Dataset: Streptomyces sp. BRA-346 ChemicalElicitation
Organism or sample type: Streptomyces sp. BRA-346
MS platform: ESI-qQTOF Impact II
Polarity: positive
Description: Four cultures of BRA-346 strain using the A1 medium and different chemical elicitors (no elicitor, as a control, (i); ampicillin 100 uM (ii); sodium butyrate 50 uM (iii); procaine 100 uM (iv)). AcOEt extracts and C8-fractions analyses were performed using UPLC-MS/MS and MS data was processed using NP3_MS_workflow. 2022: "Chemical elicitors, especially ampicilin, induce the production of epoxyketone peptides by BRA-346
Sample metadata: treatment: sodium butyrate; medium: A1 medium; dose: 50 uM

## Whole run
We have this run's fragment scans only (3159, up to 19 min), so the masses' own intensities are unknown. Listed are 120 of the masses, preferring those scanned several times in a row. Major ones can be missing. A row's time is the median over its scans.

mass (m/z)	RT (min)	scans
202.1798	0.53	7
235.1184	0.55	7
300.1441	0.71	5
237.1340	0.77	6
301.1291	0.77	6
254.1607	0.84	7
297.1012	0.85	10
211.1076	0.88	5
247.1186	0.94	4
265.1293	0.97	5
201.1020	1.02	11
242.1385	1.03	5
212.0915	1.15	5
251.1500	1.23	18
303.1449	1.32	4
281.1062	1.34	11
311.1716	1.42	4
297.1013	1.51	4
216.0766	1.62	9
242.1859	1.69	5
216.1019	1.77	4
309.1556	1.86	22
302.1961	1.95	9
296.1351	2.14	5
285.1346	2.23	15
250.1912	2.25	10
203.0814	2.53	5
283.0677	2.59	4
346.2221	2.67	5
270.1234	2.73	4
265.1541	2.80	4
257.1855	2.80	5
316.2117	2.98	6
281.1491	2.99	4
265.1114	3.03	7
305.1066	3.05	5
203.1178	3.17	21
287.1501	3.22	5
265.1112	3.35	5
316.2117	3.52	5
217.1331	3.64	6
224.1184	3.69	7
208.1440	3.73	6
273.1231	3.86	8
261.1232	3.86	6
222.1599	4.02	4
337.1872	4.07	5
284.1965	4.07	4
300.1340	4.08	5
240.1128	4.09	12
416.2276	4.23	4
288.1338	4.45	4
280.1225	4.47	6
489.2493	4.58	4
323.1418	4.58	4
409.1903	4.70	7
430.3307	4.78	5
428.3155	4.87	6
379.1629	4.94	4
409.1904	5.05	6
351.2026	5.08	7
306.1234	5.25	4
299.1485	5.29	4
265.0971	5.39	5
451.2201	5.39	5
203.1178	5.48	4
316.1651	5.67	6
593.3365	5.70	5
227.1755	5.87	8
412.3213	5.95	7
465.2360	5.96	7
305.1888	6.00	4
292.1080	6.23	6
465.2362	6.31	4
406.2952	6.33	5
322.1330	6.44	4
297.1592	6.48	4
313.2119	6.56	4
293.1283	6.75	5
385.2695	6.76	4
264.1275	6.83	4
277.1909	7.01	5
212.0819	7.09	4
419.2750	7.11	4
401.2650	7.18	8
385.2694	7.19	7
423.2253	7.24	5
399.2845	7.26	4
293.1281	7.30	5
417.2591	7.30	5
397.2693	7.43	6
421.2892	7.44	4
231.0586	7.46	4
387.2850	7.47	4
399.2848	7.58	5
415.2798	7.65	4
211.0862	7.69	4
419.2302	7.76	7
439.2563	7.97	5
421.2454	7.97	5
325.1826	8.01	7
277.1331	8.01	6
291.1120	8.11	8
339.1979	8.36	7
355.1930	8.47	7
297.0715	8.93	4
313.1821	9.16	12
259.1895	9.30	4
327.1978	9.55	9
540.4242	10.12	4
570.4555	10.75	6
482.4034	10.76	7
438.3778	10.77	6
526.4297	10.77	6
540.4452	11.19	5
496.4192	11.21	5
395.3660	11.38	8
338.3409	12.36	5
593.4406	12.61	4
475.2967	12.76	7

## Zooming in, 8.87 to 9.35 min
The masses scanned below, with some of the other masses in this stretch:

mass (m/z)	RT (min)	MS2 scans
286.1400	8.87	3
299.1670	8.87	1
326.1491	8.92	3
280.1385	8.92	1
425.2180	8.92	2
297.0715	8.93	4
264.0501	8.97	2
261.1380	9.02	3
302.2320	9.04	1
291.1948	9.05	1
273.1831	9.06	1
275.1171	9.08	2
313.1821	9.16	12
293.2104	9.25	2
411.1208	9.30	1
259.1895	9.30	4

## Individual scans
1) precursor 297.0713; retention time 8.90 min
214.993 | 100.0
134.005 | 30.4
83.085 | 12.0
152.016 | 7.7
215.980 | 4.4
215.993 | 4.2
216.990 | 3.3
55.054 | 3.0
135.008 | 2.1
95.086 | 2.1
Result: [M+H]+ of C13H16N2O2S2; best candidate, uncertain: N-cyclohexyl-1,3-benzothiazole-2-sulfonamide, O=S(=O)(NC1CCCCC1)c1nc2ccccc2s1. Likely class: Benzothiazoles.
Ranked candidates for C13H16N2O2S2 [M+H]+: 57% N-cyclohexyl-1,3-benzothiazole-2-sulfonamide, O=S(=O)(NC1CCCCC1)c1nc2ccccc2s1; 43% something else
Peak assignments: 83.085: C6H11+; 134.005: C7H4NS+; 152.016: C7H6NOS+; 214.993: C7H7N2O2S2+ (loss of C6H10); 215.993: C11H6NS2+

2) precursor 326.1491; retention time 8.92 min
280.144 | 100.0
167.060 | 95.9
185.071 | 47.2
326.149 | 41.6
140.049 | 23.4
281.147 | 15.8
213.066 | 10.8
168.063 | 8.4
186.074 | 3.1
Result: Likely formula C18H19N3O3 ([M+H]+, ion C18H20N3O3+).
Ranked candidates for C18H19N3O3 [M+H]+: 12% CCC(C)C(NC(=O)c1cc2c(cn1)[nH]c1ccccc12)C(=O)O; 9% CCC(C)C(NC(=O)c1nccc2c1[nH]c1ccccc12)C(=O)O (in silico); 5% CC(C)CC(NC(=O)c1cc2c(cn1)[nH]c1ccccc12)C(=O)O; 74% something else
Peak assignments: 140.049: C10H6N+; 167.060: C11H7N2+; 185.071: C11H9N2O+; 213.066: C12H9N2O2+; 280.144: C17H18N3O+ (loss of CH2O2); 326.149: precursor

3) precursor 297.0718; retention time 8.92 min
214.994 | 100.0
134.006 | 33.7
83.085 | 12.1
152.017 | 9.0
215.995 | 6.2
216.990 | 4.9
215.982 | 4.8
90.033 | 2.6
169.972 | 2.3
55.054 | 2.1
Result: [M+H]+ of C13H16N2O2S2; best candidate, uncertain: N-cyclohexyl-1,3-benzothiazole-2-sulfonamide, O=S(=O)(NC1CCCCC1)c1nc2ccccc2s1. Likely class: Benzothiazoles.
Ranked candidates for C13H16N2O2S2 [M+H]+: 57% N-cyclohexyl-1,3-benzothiazole-2-sulfonamide, O=S(=O)(NC1CCCCC1)c1nc2ccccc2s1; 43% something else
Peak assignments: 83.085: C6H11+; 134.006: C7H4NS+; 152.017: C7H6NOS+; 214.994: C7H7N2O2S2+ (loss of C6H10)

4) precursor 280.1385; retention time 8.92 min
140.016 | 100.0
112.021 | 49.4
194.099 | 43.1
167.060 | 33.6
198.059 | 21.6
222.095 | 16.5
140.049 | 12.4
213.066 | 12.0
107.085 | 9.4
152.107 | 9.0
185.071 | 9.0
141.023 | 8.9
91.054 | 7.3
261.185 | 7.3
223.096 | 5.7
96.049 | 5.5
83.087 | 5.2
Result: By mass alone: 152.107 C9H14NO+, 91.054 C7H7+.

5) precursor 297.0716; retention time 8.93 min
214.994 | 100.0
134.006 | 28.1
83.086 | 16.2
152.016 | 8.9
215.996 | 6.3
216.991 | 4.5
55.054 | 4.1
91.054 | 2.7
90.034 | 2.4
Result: [M+H]+ of C13H16N2O2S2; best candidate, uncertain: N-cyclohexyl-1,3-benzothiazole-2-sulfonamide, O=S(=O)(NC1CCCCC1)c1nc2ccccc2s1. Likely class: Benzothiazoles.
Ranked candidates for C13H16N2O2S2 [M+H]+: 56% N-cyclohexyl-1,3-benzothiazole-2-sulfonamide, O=S(=O)(NC1CCCCC1)c1nc2ccccc2s1; 44% something else
Peak assignments: 55.054: C4H7+; 83.086: C6H11+; 134.006: C7H4NS+; 152.016: C7H6NOS+; 214.994: C7H7N2O2S2+ (loss of C6H10)

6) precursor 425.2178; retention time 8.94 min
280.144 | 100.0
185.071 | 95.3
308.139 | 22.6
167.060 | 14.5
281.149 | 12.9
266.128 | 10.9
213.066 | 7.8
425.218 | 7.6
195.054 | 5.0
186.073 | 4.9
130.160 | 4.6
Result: Likely formula C23H28N4O4 ([M+H]+, ion C23H29N4O4+). Likely class: Carboxylic acids and derivatives.
Ranked candidates for C23H28N4O4 [M+H]+: 21% CC(C)CC(NC(=O)c1cc2c(cn1)[nH]c1ccccc12)C(=O)NC(C(=O)O)C(C)C; 19% CCC(C)C(NC(=O)c1cc2c(cn1)[nH]c1ccccc12)C(=O)NC(C(=O)O)C(C)C; 60% something else
Peak assignments: 130.160: C8H20N+; 167.060: C11H7N2+; 185.071: C11H9N2O+; 195.054: C12H7N2O+; 213.066: C12H9N2O2+; 266.128: C16H16N3O+; 280.144: C17H18N3O+; 308.139: C18H18N3O2+; 425.218: precursor

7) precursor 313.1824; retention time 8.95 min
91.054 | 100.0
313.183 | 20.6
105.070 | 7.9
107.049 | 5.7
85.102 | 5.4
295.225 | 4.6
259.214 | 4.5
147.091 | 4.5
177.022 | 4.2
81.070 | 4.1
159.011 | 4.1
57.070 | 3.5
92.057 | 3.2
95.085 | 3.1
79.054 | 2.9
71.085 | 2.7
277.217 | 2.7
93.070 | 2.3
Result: [M+H]+ of C17H28O3S; probably 4-undecylbenzenesulfonic acid, CCCCCCCCCCCc1ccc(S(=O)(=O)O)cc1 or a near isomer. Likely class: Benzene and substituted derivatives.
Peak assignments: 81.070: C6H9+; 85.102: C6H13+; 91.054: C7H7+; 105.070: C8H9+; 107.049: C7H7O+; 159.011: C6H7O3S+; 313.183: precursor

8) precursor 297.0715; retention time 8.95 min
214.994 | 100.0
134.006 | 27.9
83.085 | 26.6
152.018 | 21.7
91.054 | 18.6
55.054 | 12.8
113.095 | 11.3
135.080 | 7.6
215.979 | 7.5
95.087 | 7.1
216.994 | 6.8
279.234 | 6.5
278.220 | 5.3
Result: [M+H]+ of C13H16N2O2S2; best candidate, uncertain: N-cyclohexyl-1,3-benzothiazole-2-sulfonamide, O=S(=O)(NC1CCCCC1)c1nc2ccccc2s1. Likely class: Benzothiazoles.
Ranked candidates for C13H16N2O2S2 [M+H]+: 55% N-cyclohexyl-1,3-benzothiazole-2-sulfonamide, O=S(=O)(NC1CCCCC1)c1nc2ccccc2s1; 45% something else
Peak assignments: 55.054: C4H7+; 83.085: C6H11+; 91.054: C7H7+; 113.095: C7H13O+; 134.006: C7H4NS+; 135.080: C9H11O+; 214.994: C7H7N2O2S2+ (loss of C6H10)

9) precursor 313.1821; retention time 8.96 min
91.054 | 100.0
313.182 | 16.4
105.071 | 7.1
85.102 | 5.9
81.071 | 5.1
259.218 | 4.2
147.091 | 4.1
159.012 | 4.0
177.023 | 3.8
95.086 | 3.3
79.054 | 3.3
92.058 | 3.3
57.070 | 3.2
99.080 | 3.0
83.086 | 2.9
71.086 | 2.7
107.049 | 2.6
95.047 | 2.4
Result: [M+H]+ of C17H28O3S; probably 4-undecylbenzenesulfonic acid, CCCCCCCCCCCc1ccc(S(=O)(=O)O)cc1 or a near isomer. Likely class: Benzene and substituted derivatives.
Peak assignments: 81.071: C6H9+; 85.102: C6H13+; 91.054: C7H7+; 105.071: C8H9+; 313.182: precursor

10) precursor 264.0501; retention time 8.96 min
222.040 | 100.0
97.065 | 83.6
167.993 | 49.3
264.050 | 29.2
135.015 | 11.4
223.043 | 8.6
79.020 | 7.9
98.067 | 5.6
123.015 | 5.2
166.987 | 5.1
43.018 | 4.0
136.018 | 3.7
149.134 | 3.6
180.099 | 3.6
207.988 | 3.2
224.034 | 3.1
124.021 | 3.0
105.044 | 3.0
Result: Likely formula C13H13NOS2 ([M+H]+, ion C13H14NOS2+). Likely class: Benzothiazoles.
Peak assignments: 43.018: C2H3O+; 79.020: C2H7OS+; 97.065: C6H9O+; 167.993: C7H6NS2+ (loss of C6H8O); 222.040: C11H12NS2+ (loss of C2H2O); 264.050: precursor

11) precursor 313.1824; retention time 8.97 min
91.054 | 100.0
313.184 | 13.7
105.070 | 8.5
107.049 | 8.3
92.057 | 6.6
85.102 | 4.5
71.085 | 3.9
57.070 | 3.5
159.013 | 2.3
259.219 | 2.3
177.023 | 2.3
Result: [M+H]+ of C17H28O3S; probably 4-undecylbenzenesulfonic acid, CCCCCCCCCCCc1ccc(S(=O)(=O)O)cc1 or a near isomer. Likely class: Benzene and substituted derivatives.
Peak assignments: 85.102: C6H13+; 91.054: C7H7+; 105.070: C8H9+; 107.049: C7H7O+; 313.184: precursor

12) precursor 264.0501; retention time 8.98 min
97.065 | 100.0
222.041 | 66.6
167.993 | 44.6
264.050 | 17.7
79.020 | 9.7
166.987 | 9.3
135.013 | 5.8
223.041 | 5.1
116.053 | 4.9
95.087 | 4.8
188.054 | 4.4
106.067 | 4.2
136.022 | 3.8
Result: Likely formula C13H13NOS2 ([M+H]+, ion C13H14NOS2+). Likely class: Benzothiazoles.
Peak assignments: 79.020: C2H7OS+; 97.065: C6H9O+; 116.053: C5H10NS+; 167.993: C7H6NS2+ (loss of C6H8O); 222.041: C11H12NS2+ (loss of C2H2O); 264.050: precursor

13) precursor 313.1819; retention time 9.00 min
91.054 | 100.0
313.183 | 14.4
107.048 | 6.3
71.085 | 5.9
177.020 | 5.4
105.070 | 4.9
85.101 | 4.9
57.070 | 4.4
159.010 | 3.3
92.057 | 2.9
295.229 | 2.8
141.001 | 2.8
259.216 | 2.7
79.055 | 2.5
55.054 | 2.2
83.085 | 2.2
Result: [M+H]+ of C17H28O3S; probably 4-undecylbenzenesulfonic acid, CCCCCCCCCCCc1ccc(S(=O)(=O)O)cc1 or a near isomer. Likely class: Benzene and substituted derivatives.
Peak assignments: 57.070: C4H9+; 71.085: C5H11+; 85.101: C6H13+; 91.054: C7H7+; 105.070: C8H9+; 107.048: C7H7O+; 313.183: precursor

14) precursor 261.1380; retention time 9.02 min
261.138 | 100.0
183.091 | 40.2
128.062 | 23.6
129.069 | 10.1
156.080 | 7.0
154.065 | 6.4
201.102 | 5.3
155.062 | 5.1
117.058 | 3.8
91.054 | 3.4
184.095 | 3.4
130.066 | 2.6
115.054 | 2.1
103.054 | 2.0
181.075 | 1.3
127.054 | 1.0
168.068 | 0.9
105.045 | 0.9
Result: [M+H]+ of C18H16N2; a weak lead is 2,5-dibenzylpyrazine, c1ccc(Cc2cnc(Cc3ccccc3)cn2)cc1 or something close to it.
Ranked candidates for C18H16N2 [M+H]+: 37% 2,5-dibenzylpyrazine, c1ccc(Cc2cnc(Cc3ccccc3)cn2)cc1; 4% 4,6-dibenzylpyrimidine, c1ccc(Cc2cc(Cc3ccccc3)ncn2)cc1; 59% something else
Peak assignments: 91.054: C7H7+; 103.054: C8H7+; 115.054: C9H7+; 128.062: C10H8+•; 129.069: C10H9+; 154.065: C11H8N+; 156.080: C11H10N+; 183.091: C12H11N2+ (loss of C6H6); 261.138: precursor

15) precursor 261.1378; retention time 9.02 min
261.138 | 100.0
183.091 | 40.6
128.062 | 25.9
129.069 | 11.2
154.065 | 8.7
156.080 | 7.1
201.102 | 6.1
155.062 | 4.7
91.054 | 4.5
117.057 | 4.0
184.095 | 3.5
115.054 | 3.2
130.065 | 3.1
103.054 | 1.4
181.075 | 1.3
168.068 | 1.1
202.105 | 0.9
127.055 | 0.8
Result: [M+H]+ of C18H16N2; a weak lead is 2,5-dibenzylpyrazine, c1ccc(Cc2cnc(Cc3ccccc3)cn2)cc1 or something close to it.
Ranked candidates for C18H16N2 [M+H]+: 37% 2,5-dibenzylpyrazine, c1ccc(Cc2cnc(Cc3ccccc3)cn2)cc1; 4% 4,6-dibenzylpyrimidine, c1ccc(Cc2cc(Cc3ccccc3)ncn2)cc1; 59% something else
Peak assignments: 91.054: C7H7+; 115.054: C9H7+; 128.062: C10H8+•; 154.065: C11H8N+; 156.080: C11H10N+; 183.091: C12H11N2+ (loss of C6H6); 261.138: precursor

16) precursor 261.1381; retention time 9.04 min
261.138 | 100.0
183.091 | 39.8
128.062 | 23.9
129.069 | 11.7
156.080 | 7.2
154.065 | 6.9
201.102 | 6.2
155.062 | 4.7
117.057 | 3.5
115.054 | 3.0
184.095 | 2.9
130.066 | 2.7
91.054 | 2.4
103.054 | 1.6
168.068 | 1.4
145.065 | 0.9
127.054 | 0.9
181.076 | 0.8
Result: [M+H]+ of C18H16N2; a weak lead is 2,5-dibenzylpyrazine, c1ccc(Cc2cnc(Cc3ccccc3)cn2)cc1 or something close to it.
Ranked candidates for C18H16N2 [M+H]+: 37% 2,5-dibenzylpyrazine, c1ccc(Cc2cnc(Cc3ccccc3)cn2)cc1; 4% 4,6-dibenzylpyrimidine, c1ccc(Cc2cc(Cc3ccccc3)ncn2)cc1; 59% something else
Peak assignments: 91.054: C7H7+; 115.054: C9H7+; 128.062: C10H8+•; 129.069: C10H9+; 154.065: C11H8N+; 156.080: C11H10N+; 183.091: C12H11N2+ (loss of C6H6); 261.138: precursor

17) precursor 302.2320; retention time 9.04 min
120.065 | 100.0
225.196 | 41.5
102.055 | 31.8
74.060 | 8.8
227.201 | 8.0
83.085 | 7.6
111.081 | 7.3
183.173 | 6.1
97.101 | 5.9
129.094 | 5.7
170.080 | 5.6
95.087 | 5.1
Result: Likely formula C16H31NO4 ([M+H]+, ion C16H32NO4+). Likely class: Carboxylic acids and derivatives.
Ranked candidates for C16H31NO4 [M+H]+: 21% Thr-C12:0, CCCCCCCCCCCC(=O)NC(C(=O)O)C(C)O; 79% something else
Peak assignments: 74.060: C3H8NO+; 83.085: C6H11+; 97.101: C7H13+; 102.055: C4H8NO2+; 111.081: C7H11O+; 120.065: C4H10NO3+

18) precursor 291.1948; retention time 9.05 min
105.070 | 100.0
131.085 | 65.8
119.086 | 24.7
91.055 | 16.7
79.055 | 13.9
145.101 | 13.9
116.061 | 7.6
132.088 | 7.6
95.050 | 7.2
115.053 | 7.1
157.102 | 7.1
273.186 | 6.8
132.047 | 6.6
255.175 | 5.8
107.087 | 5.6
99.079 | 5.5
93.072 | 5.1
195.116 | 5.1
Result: Composition C18H27O3+; not identified further.
Peak assignments: 79.055: C6H7+; 91.055: C7H7+; 95.050: C6H7O+; 105.070: C8H9+; 119.086: C9H11+; 131.085: C10H11+; 145.101: C11H13+; 157.102: C12H13+; 195.116: C15H15+; 255.175: C18H23O+ (loss of 2 H2O)

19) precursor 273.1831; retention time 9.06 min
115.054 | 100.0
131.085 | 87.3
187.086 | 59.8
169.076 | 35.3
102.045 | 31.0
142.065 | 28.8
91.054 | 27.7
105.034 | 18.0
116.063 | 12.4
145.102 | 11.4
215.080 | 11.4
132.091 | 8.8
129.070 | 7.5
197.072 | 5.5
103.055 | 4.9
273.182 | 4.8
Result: Likely formula C18H24O2 ([M+H]+, ion C18H25O2+). A better scan would help confirm this.
Peak assignments: 91.054: C7H7+; 103.055: C8H7+; 105.034: C7H5O+; 115.054: C9H7+; 116.063: C9H8+•; 129.070: C10H9+; 131.085: C10H11+; 145.102: C11H13+; 273.182: precursor

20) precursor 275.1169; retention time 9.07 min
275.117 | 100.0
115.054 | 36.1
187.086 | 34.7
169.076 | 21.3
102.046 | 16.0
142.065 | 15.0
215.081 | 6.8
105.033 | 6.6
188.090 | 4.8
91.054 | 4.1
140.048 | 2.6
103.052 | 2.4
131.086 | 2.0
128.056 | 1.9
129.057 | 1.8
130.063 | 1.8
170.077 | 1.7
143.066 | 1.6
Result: Likely formula C18H14N2O ([M+H]+, ion C18H15N2O+). Likely class: Organooxygen compounds.
Peak assignments: 91.054: C7H7+; 102.046: C8H6+•; 105.033: C7H5O+; 115.054: C9H7+; 131.086: C10H11+; 142.065: C10H8N+; 169.076: C11H9N2+; 187.086: C11H11N2O+ (loss of C7H4); 275.117: precursor

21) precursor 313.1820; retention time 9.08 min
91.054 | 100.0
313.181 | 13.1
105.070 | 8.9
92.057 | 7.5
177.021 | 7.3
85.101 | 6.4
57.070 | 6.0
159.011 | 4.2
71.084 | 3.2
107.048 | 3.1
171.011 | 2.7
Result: [M+H]+ of C17H28O3S; probably 4-undecylbenzenesulfonic acid, CCCCCCCCCCCc1ccc(S(=O)(=O)O)cc1 or a near isomer. Likely class: Benzene and substituted derivatives.
Peak assignments: 57.070: C4H9+; 85.101: C6H13+; 91.054: C7H7+; 105.070: C8H9+; 159.011: C6H7O3S+; 313.181: precursor

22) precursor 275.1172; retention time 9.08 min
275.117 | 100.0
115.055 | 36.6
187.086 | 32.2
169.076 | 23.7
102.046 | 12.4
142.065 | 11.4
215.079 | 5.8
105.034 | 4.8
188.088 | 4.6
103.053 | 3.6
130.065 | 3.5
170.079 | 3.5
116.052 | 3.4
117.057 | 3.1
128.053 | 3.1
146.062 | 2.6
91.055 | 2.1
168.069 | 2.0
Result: Likely formula C18H14N2O ([M+H]+, ion C18H15N2O+). Likely class: Organooxygen compounds.
Peak assignments: 91.055: C7H7+; 102.046: C8H6+•; 105.034: C7H5O+; 115.055: C9H7+; 130.065: C9H8N+; 142.065: C10H8N+; 169.076: C11H9N2+; 187.086: C11H11N2O+ (loss of C7H4); 275.117: precursor

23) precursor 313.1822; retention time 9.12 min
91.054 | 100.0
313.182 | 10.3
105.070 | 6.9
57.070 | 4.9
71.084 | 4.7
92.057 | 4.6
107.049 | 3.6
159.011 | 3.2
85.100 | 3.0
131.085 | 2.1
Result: [M+H]+ of C17H28O3S; probably 4-undecylbenzenesulfonic acid, CCCCCCCCCCCc1ccc(S(=O)(=O)O)cc1 or a near isomer. Likely class: Benzene and substituted derivatives.
Peak assignments: 57.070: C4H9+; 91.054: C7H7+; 105.070: C8H9+; 313.182: precursor

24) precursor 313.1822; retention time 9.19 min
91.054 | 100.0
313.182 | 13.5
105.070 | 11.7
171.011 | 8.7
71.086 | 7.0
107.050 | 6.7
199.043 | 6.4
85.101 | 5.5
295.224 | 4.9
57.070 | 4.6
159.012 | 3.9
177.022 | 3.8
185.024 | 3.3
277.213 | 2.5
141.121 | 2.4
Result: [M+H]+ of C17H28O3S; probably 4-undecylbenzenesulfonic acid, CCCCCCCCCCCc1ccc(S(=O)(=O)O)cc1 or a near isomer. Likely class: Benzene and substituted derivatives.
Peak assignments: 57.070: C4H9+; 71.086: C5H11+; 85.101: C6H13+; 91.054: C7H7+; 105.070: C8H9+; 107.050: C7H7O+; 171.011: C7H7O3S+; 199.043: C9H11O3S+; 313.182: precursor

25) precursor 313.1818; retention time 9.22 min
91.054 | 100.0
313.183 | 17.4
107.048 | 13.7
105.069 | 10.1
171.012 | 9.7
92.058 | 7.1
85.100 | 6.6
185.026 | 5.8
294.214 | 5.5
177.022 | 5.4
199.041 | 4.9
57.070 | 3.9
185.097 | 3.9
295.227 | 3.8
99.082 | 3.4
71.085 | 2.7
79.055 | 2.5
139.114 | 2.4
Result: [M+H]+ of C17H28O3S; probably 4-undecylbenzenesulfonic acid, CCCCCCCCCCCc1ccc(S(=O)(=O)O)cc1 or a near isomer. Likely class: Benzene and substituted derivatives.
Peak assignments: 85.100: C6H13+; 91.054: C7H7+; 105.069: C8H9+; 107.048: C7H7O+; 171.012: C7H7O3S+; 185.026: C8H9O3S+; 199.041: C9H11O3S+; 313.183: precursor

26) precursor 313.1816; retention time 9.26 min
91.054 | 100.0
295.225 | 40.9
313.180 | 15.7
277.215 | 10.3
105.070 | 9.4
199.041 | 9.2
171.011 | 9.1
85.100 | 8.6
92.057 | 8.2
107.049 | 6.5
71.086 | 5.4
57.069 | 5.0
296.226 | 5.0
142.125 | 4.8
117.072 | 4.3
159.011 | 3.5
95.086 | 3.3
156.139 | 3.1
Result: [M+H]+ of C17H28O3S; probably 4-undecylbenzenesulfonic acid, CCCCCCCCCCCc1ccc(S(=O)(=O)O)cc1 or a near isomer. Likely class: Benzene and substituted derivatives. A better scan would help confirm this.
Peak assignments: 57.069: C4H9+; 71.086: C5H11+; 91.054: C7H7+; 105.070: C8H9+; 107.049: C7H7O+; 171.011: C7H7O3S+; 313.180: precursor

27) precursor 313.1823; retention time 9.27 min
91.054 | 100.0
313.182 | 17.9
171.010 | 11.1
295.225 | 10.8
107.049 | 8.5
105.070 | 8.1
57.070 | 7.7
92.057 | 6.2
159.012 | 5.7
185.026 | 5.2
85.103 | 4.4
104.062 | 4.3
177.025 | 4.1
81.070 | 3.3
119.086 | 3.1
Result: [M+H]+ of C17H28O3S; probably 4-undecylbenzenesulfonic acid, CCCCCCCCCCCc1ccc(S(=O)(=O)O)cc1 or a near isomer. Likely class: Benzene and substituted derivatives.
Peak assignments: 57.070: C4H9+; 91.054: C7H7+; 105.070: C8H9+; 107.049: C7H7O+; 159.012: C6H7O3S+; 171.010: C7H7O3S+; 185.026: C8H9O3S+; 313.182: precursor

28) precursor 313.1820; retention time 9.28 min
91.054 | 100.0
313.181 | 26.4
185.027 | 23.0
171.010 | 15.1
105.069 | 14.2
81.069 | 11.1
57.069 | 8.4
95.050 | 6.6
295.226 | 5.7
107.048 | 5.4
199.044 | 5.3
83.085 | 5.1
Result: [M+H]+ of C17H28O3S; probably 4-undecylbenzenesulfonic acid, CCCCCCCCCCCc1ccc(S(=O)(=O)O)cc1 or a near isomer. Likely class: Benzene and substituted derivatives.
Peak assignments: 57.069: C4H9+; 81.069: C6H9+; 83.085: C6H11+; 91.054: C7H7+; 95.050: C6H7O+; 171.010: C7H7O3S+; 185.027: C8H9O3S+; 313.181: precursor

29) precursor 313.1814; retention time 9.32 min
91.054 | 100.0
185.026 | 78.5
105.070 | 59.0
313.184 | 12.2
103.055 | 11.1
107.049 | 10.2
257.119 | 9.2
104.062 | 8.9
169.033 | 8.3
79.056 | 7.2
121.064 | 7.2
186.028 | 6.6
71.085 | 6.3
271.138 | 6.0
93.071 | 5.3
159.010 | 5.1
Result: [M+H]+ of C17H28O3S; a weak lead is 4-undecylbenzenesulfonic acid, CCCCCCCCCCCc1ccc(S(=O)(=O)O)cc1 or something close to it. Likely class: Benzene and substituted derivatives. A better scan would help confirm this.
Peak assignments: 71.085: C5H11+; 91.054: C7H7+; 93.071: C7H9+; 103.055: C8H7+; 105.070: C8H9+; 107.049: C7H7O+; 121.064: C8H9O+; 185.026: C8H9O3S+; 313.184: precursor

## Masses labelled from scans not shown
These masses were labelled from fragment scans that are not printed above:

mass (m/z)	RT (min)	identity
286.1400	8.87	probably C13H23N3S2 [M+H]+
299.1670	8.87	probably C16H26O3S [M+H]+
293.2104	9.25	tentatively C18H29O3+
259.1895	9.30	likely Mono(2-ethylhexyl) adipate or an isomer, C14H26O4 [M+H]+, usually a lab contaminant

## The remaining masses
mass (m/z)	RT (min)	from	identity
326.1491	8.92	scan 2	probably C18H19N3O3 [M+H]+
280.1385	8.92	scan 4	unlabelled
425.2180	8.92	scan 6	probably C23H28N4O4 [M+H]+
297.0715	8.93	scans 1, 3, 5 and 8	tentatively N-cyclohexyl-1,3-benzothiazole-2-sulfonamide, C13H16N2O2S2 [M+H]+, usually a lab contaminant
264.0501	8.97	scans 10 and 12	probably C13H13NOS2 [M+H]+
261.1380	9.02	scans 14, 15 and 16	tentatively 2,5-dibenzylpyrazine or an isomer, C18H16N2 [M+H]+
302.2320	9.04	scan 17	probably C16H31NO4 [M+H]+
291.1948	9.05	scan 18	C18H27O3+
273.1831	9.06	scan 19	probably C18H24O2 [M+H]+
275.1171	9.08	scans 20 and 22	probably C18H14N2O [M+H]+
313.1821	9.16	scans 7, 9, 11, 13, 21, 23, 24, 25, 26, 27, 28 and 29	likely 4-undecylbenzenesulfonic acid or an isomer, C17H28O3S [M+H]+, usually a lab contaminant
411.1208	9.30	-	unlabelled